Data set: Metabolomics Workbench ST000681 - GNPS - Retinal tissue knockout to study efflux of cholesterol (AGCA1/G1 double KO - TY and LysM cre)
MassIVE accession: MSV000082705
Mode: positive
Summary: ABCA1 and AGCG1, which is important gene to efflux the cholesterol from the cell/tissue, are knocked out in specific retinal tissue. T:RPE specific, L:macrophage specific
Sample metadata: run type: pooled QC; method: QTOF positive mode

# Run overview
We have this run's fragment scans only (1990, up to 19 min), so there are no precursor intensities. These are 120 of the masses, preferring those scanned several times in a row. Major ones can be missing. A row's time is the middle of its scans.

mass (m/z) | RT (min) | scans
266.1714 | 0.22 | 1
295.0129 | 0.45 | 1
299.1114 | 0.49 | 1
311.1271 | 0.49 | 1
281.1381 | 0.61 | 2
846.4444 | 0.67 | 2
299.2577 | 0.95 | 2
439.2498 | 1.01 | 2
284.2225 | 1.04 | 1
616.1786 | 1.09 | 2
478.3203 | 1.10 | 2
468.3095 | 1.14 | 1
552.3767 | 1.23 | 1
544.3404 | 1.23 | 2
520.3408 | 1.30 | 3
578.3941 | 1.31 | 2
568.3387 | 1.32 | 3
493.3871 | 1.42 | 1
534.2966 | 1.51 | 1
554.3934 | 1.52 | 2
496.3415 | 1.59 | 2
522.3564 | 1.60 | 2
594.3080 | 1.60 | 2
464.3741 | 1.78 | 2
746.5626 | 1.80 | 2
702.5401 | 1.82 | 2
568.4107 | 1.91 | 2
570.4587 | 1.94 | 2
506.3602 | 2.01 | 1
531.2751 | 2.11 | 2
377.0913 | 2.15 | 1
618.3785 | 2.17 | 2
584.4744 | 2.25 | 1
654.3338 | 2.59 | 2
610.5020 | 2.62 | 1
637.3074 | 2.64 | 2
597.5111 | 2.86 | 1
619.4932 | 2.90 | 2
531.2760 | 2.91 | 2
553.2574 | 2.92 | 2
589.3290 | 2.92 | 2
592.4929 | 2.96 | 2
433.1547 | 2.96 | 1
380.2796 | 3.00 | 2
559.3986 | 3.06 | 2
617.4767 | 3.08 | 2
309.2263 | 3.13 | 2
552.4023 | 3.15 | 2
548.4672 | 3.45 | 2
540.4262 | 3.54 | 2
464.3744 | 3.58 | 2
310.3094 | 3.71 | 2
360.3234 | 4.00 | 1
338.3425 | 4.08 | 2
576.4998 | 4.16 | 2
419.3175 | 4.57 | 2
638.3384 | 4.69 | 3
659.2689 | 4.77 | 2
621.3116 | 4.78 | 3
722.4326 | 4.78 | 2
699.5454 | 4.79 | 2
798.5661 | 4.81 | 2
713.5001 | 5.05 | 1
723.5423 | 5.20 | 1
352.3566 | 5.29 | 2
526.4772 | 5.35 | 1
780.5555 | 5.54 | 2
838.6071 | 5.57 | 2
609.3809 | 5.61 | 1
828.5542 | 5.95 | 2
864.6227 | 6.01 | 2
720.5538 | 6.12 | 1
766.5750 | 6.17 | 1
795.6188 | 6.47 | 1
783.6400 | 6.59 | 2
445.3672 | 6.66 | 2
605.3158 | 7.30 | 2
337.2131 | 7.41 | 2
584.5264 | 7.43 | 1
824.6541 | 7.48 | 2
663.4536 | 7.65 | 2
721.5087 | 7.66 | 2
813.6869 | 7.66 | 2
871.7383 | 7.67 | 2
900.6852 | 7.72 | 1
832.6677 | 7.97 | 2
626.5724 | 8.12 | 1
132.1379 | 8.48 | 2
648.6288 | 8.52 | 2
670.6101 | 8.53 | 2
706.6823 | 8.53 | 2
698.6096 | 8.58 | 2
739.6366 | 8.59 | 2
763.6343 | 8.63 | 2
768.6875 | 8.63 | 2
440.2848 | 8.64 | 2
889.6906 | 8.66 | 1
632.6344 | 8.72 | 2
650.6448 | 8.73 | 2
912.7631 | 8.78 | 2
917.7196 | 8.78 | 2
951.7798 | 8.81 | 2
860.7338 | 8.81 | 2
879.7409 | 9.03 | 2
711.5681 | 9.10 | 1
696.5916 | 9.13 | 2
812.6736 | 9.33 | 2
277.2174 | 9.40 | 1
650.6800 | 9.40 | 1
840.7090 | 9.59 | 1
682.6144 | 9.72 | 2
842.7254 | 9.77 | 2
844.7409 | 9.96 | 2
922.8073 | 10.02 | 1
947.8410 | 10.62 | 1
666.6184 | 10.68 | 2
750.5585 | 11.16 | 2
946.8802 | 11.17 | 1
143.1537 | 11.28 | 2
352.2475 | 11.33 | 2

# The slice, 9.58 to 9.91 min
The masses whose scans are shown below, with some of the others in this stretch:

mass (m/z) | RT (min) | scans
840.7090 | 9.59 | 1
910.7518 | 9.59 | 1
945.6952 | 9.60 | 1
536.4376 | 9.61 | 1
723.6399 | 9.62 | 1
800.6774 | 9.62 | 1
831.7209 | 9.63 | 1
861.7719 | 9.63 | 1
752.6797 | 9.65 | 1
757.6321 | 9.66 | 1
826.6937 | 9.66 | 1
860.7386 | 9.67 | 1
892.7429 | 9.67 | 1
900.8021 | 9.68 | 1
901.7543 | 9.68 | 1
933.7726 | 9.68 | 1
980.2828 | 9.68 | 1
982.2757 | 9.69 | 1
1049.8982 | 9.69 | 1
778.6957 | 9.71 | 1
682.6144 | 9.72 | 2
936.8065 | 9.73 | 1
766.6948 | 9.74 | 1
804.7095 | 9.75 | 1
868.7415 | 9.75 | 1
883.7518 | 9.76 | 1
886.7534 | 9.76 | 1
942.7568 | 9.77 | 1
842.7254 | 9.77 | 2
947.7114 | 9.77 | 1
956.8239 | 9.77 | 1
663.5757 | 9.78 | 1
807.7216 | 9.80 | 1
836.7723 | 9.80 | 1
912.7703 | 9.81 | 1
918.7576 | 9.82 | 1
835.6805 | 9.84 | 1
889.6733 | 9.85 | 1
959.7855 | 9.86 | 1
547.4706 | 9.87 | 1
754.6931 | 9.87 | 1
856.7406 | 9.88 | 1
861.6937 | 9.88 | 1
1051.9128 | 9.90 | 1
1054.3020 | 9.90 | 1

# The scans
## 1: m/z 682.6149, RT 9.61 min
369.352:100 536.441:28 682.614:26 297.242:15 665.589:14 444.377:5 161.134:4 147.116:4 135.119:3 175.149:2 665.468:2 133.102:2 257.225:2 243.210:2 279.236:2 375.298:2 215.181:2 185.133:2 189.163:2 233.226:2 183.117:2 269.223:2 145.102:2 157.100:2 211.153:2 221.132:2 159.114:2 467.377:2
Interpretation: Likely the lipid CE 18:2;O (C45H76O3, [M+NH4]+). Confidence 0.90.
Peaks:
- 682.614: C45H80NO3+ precursor
- 665.589: C45H77O3+
- 369.352: C27H45+
- 297.242: C18H33O3+

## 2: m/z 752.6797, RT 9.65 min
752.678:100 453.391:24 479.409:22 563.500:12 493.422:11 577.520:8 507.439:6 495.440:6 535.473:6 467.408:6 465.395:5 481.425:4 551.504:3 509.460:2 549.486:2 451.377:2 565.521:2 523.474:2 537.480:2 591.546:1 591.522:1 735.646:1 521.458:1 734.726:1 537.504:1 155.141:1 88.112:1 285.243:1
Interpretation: Lipid: TG 43:1 (C46H86O6, [M+NH4]+). Only the total of carbons and double bonds is known.
Peaks:
- 752.678: C46H90NO6+ precursor
- 735.646: C46H87O6+
- 577.520: C37H69O4+
- 565.521: C36H69O4+
- 563.500: C36H67O4+
- 551.504: C35H67O4+
- 549.486: C35H65O4+
- 535.473: C34H63O4+
- 523.474: C33H63O4+
- 507.439: C32H59O4+
- 495.440: C31H59O4+
- 493.422: C31H57O4+
- 481.425: C30H57O4+
- 479.409: C30H55O4+
- 467.408: C29H55O4+
- 465.395: C29H53O4+
- 453.391: C28H53O4+
- 451.377: C28H51O4+

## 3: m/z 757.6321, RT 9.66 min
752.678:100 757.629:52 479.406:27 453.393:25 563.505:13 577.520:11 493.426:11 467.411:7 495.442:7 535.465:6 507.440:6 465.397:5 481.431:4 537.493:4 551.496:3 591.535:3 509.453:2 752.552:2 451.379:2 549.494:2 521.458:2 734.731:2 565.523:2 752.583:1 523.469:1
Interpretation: Comes out with scan 2, and the two masses fit one molecule, C46H86O6, as [M+NH4]+ there and [M+Na]+ here. The ion is then C46H86NaO6+.

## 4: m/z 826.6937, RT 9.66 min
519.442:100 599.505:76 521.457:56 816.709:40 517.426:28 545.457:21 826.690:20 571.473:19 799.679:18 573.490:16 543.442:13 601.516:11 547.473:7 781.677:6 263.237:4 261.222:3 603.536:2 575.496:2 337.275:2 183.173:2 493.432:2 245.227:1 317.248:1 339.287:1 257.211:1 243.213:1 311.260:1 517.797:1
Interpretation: Tentative composition C52H92NO6+.
Peaks:
- 826.690: C52H92NO6+ precursor
- 799.679: C51H91O6+
- 601.516: C39H69O4+
- 599.505: C39H67O4+
- 573.490: C37H65O4+
- 571.473: C37H63O4+
- 547.473: C35H63O4+
- 545.457: C35H61O4+
- 543.442: C35H59O4+
- 521.457: C33H61O4+
- 519.442: C33H59O4+
- 517.426: C33H57O4+

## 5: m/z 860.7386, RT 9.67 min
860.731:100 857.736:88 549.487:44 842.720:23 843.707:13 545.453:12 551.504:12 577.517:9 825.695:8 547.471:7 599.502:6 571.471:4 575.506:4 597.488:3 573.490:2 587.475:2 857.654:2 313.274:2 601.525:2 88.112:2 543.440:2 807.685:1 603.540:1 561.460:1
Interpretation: Tentative composition C53H98NO7+. Confidence 0.67.
Peaks:
- 860.731: C53H98NO7+ precursor
- 843.707: C53H95O7+
- 842.720: C53H96NO6+
- 825.695: C53H93O6+
- 599.502: C39H67O4+
- 577.517: C37H69O4+
- 575.506: C37H67O4+
- 571.471: C37H63O4+
- 551.504: C35H67O4+
- 549.487: C35H65O4+
- 547.471: C35H63O4+
- 545.453: C35H61O4+

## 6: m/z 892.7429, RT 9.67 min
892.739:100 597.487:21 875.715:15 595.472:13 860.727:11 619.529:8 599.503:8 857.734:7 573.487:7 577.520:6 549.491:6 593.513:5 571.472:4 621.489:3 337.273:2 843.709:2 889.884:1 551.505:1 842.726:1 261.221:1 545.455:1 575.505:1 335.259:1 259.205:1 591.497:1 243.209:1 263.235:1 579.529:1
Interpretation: Ion formula C57H98NO6+; adduct and structure open. Confidence 1.00. Class: Glycerolipids.
Peaks:
- 892.739: C57H98NO6+ precursor
- 875.715: C57H95O6+
- 842.726: C53H96NO6+
- 621.489: C41H65O4+
- 619.529: C39H71O5+
- 599.503: C39H67O4+
- 597.487: C39H65O4+
- 595.472: C39H63O4+
- 593.513: C37H69O5+
- 577.520: C37H69O4+
- 573.487: C37H65O4+
- 571.472: C37H63O4+
- 549.491: C38H63NO+•
- 545.455: C35H61O4+
- 337.273: C21H37O3+
- 335.259: C21H35O3+
- 261.221: C18H29O+

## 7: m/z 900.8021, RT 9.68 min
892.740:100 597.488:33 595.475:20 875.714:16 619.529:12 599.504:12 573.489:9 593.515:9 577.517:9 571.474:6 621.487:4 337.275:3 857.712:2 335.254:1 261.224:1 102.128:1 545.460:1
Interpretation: Tentative composition C57H106NO6+. Some main peaks are unassigned, so the spectrum may be mixed.

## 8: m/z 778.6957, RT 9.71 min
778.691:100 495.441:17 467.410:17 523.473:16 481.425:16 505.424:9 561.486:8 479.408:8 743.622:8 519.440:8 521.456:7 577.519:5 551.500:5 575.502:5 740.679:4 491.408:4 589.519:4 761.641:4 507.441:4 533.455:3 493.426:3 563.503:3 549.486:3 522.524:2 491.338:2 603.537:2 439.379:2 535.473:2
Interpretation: Ion formula C48H92NO6+; adduct and structure open. Confidence 0.93.
Peaks:
- 778.691: C48H92NO6+ precursor
- 740.679: C45H90NO6+
- 603.537: C39H71O4+
- 589.519: C38H69O4+
- 577.519: C37H69O4+
- 575.502: C37H67O4+
- 563.503: C36H67O4+
- 561.486: C36H65O4+
- 551.500: C35H67O4+
- 549.486: C35H65O4+
- 535.473: C34H63O4+
- 533.455: C34H61O4+
- 523.473: C33H63O4+
- 522.524: C34H68NO2+
- 521.456: C33H61O4+
- 519.440: C33H59O4+
- 507.441: C32H59O4+
- 505.424: C32H57O4+
- 495.441: C31H59O4+
- 493.426: C31H57O4+
- 491.408: C31H55O4+
- 481.425: C30H57O4+
- 479.408: C30H55O4+
- 467.410: C29H55O4+
- 439.379: C27H51O4+

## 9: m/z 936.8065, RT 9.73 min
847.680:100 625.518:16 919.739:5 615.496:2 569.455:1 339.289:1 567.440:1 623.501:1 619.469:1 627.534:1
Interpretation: Tentative composition C60H106NO6+. Some main peaks are unassigned, so the spectrum may be mixed.

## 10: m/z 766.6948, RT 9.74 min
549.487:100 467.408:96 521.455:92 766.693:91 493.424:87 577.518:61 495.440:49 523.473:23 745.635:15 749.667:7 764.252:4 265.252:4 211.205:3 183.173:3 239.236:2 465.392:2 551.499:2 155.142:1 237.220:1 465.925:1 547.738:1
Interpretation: Level 3: TG 44:1 | C47H88O6 | [M+NH4]+.
Peaks:
- 766.693: C47H92NO6+ precursor
- 749.667: C47H89O6+
- 577.518: C37H69O4+
- 549.487: C35H65O4+
- 523.473: C33H63O4+
- 521.455: C33H61O4+
- 495.440: C31H59O4+
- 493.424: C31H57O4+
- 467.408: C29H55O4+

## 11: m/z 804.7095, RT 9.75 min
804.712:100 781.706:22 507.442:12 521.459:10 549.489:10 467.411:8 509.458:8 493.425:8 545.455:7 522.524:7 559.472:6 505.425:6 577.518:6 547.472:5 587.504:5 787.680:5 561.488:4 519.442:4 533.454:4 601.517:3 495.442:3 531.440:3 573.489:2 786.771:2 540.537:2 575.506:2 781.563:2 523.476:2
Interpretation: Ion formula C50H94NO6+; adduct and structure open. Confidence 0.95.
Peaks:
- 804.712: C50H94NO6+ precursor
- 787.680: C50H91O6+
- 601.517: C39H69O4+
- 587.504: C38H67O4+
- 577.518: C37H69O4+
- 575.506: C37H67O4+
- 573.489: C37H65O4+
- 561.488: C36H65O4+
- 559.472: C36H63O4+
- 549.489: C35H65O4+
- 547.472: C35H63O4+
- 545.455: C35H61O4+
- 540.537: C34H70NO3+
- 533.454: C34H61O4+
- 531.440: C34H59O4+
- 522.524: C34H68NO2+
- 521.459: C33H61O4+
- 519.442: C33H59O4+
- 509.458: C32H61O4+
- 507.442: C32H59O4+
- 505.425: C32H57O4+
- 495.442: C31H59O4+
- 493.425: C31H57O4+
- 467.411: C29H55O4+

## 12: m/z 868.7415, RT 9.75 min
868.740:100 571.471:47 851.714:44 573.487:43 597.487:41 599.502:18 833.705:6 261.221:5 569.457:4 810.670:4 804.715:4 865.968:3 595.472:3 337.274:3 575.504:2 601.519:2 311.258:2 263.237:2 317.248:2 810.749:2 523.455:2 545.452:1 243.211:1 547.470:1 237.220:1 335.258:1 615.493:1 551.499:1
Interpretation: triacylglycerol; TG 52:6; C55H94O6; [M+NH4]+.
Peaks:
- 868.740: C55H98NO6+ precursor
- 851.714: C55H95O6+
- 833.705: C55H93O5+
- 601.519: C39H69O4+
- 599.502: C39H67O4+
- 597.487: C39H65O4+
- 595.472: C39H63O4+
- 575.504: C37H67O4+
- 573.487: C37H65O4+
- 571.471: C37H63O4+
- 569.457: C37H61O4+
- 337.274: C21H37O3+
- 311.258: C19H35O3+
- 263.237: C18H31O+
- 261.221: C18H29O+

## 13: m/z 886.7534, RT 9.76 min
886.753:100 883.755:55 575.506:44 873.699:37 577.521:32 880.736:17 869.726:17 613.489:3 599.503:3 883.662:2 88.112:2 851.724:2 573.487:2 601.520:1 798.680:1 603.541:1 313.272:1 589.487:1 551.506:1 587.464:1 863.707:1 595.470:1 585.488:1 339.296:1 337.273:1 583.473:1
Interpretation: Tentative composition C55H100NO7+. This ion alone may not settle the call.

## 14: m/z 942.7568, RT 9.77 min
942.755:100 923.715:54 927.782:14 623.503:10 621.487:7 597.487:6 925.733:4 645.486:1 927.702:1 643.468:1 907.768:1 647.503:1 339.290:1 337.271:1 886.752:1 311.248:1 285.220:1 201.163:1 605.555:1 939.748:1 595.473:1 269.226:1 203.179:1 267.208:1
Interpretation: Tentative composition C61H100NO6+. A better scan would help confirm this.

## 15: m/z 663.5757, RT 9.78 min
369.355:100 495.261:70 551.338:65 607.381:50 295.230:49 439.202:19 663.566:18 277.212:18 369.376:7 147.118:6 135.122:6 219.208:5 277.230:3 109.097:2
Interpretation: Tentative composition C45H75O3+. The call may need more than this one scan.

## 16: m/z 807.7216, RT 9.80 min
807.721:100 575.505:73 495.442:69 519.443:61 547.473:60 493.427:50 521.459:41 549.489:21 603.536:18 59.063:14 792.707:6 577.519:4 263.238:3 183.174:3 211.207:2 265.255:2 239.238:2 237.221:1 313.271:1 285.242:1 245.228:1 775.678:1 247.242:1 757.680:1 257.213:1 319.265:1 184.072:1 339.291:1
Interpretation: Ion formula C49H95N2O6+; adduct and structure open. This ion alone may not settle the call. Confidence 0.91.
Peaks:
- 807.721: C49H95N2O6+ precursor
- 603.536: C39H71O4+
- 577.519: C37H69O4+
- 575.505: C37H67O4+
- 549.489: C35H65O4+
- 547.473: C35H63O4+
- 521.459: C33H61O4+
- 519.443: C33H59O4+
- 495.442: C31H59O4+
- 493.427: C31H57O4+

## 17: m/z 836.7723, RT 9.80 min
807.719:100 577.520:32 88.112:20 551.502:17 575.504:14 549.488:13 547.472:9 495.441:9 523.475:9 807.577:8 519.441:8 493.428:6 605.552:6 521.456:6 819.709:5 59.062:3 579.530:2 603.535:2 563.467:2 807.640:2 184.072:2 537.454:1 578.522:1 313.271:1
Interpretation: Tentative composition C52H102NO6+.

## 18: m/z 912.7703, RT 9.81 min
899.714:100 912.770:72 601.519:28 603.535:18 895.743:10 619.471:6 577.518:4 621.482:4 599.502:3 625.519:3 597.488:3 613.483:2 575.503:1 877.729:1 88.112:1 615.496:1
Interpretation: Tentative composition C57H102NO7+.

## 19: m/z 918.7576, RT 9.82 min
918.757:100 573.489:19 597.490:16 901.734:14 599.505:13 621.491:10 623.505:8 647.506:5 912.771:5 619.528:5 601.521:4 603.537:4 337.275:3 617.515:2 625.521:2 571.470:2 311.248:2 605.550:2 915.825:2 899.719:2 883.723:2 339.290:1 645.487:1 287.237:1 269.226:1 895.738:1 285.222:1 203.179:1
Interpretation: Ion formula C59H100NO6+; adduct and structure open. Confidence 1.00. Class: Glycerolipids.
Peaks:
- 918.757: C59H100NO6+ precursor
- 647.506: C43H67O4+
- 645.487: C43H65O4+
- 623.505: C41H67O4+
- 621.491: C41H65O4+
- 619.528: C39H71O5+
- 617.515: C39H69O5+
- 605.550: C39H73O4+
- 571.470: C37H63O4+
- 339.290: C21H39O3+
- 287.237: C20H31O+
- 285.222: C20H29O+
- 269.226: C20H29+
- 203.179: C15H23+

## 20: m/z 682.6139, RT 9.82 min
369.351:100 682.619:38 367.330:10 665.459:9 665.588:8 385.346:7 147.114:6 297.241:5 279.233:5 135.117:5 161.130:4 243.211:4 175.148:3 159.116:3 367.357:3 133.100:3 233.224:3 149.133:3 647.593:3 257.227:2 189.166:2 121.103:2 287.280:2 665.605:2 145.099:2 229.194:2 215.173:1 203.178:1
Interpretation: [M+NH4]+ of CE 18:2;O, C45H76O3. Confidence 0.95.
Peaks:
- 682.619: C45H80NO3+ precursor
- 665.588: C45H77O3+
- 385.346: C27H45O+
- 369.351: C27H45+
- 297.241: C18H33O3+
- 279.233: C18H31O2+
- 135.117: C10H15+

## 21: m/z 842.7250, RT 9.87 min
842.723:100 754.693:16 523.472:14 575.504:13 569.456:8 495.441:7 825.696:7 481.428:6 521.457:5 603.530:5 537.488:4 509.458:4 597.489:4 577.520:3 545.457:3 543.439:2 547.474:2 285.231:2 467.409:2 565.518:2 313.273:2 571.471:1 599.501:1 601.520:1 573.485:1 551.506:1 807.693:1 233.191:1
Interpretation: Ion formula C53H96NO6+; adduct and structure open. Confidence 0.99. Class: Glycerolipids.
Peaks:
- 842.723: C53H96NO6+ precursor
- 825.696: C53H93O6+
- 754.693: C46H92NO6+
- 603.530: C39H71O4+
- 601.520: C39H69O4+
- 599.501: C39H67O4+
- 597.489: C39H65O4+
- 577.520: C37H69O4+
- 575.504: C37H67O4+
- 573.485: C37H65O4+
- 571.471: C37H63O4+
- 569.456: C37H61O4+
- 565.518: C36H69O4+
- 547.474: C35H63O4+
- 545.457: C35H61O4+
- 543.439: C35H59O4+
- 537.488: C34H65O4+
- 523.472: C33H63O4+
- 521.457: C33H61O4+
- 509.458: C32H61O4+
- 495.441: C31H59O4+
- 481.428: C33H55NO+•
- 467.409: C29H55O4+
- 313.273: C19H37O3+
- 233.191: C16H25O+

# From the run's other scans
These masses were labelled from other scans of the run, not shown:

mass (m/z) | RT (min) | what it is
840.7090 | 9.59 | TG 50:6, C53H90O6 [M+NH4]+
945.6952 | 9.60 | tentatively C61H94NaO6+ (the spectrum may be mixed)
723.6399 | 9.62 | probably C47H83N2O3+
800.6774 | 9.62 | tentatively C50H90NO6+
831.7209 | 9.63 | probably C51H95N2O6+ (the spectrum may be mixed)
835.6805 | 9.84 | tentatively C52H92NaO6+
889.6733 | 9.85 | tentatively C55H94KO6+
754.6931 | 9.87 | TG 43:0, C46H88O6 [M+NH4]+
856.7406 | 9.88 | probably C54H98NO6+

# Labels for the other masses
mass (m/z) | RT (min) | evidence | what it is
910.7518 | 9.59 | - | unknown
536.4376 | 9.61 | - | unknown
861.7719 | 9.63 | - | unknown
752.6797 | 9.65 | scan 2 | TG 43:1, C46H86O6 [M+NH4]+
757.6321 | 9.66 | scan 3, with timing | probably [M+Na]+ of the molecule that gives 752.6797 (TG 43:1)
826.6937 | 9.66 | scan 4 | tentatively C52H92NO6+
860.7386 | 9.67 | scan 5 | tentatively C53H98NO7+
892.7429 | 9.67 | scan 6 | C57H98NO6+
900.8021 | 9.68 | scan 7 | tentatively C57H106NO6+ (the spectrum may be mixed)
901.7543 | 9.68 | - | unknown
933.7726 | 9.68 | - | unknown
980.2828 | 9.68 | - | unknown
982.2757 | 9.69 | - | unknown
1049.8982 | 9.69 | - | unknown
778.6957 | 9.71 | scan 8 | C48H92NO6+
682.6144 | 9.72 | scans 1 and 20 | likely CE 18:2;O, C45H76O3 [M+NH4]+
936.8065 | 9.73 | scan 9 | tentatively C60H106NO6+ (the spectrum may be mixed)
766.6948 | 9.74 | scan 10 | TG 44:1, C47H88O6 [M+NH4]+
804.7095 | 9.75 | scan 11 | C50H94NO6+
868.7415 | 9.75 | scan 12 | TG 52:6, C55H94O6 [M+NH4]+
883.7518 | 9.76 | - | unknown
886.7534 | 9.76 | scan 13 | tentatively C55H100NO7+
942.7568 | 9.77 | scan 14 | tentatively C61H100NO6+
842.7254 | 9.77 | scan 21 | C53H96NO6+
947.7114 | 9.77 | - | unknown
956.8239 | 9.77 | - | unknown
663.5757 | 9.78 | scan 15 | tentatively C45H75O3+
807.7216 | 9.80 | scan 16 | probably C49H95N2O6+
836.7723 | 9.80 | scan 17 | tentatively C52H102NO6+
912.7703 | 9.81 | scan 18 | tentatively C57H102NO7+
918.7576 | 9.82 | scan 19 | C59H100NO6+
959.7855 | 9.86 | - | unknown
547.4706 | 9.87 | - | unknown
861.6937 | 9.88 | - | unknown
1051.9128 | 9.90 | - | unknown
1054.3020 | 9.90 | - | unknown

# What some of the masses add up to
- At 9.65 min, 2 masses probably come from one molecule, TG 43:1 (C46H86O6): 752.6797 [M+NH4]+ and 757.6321 [M+Na]+.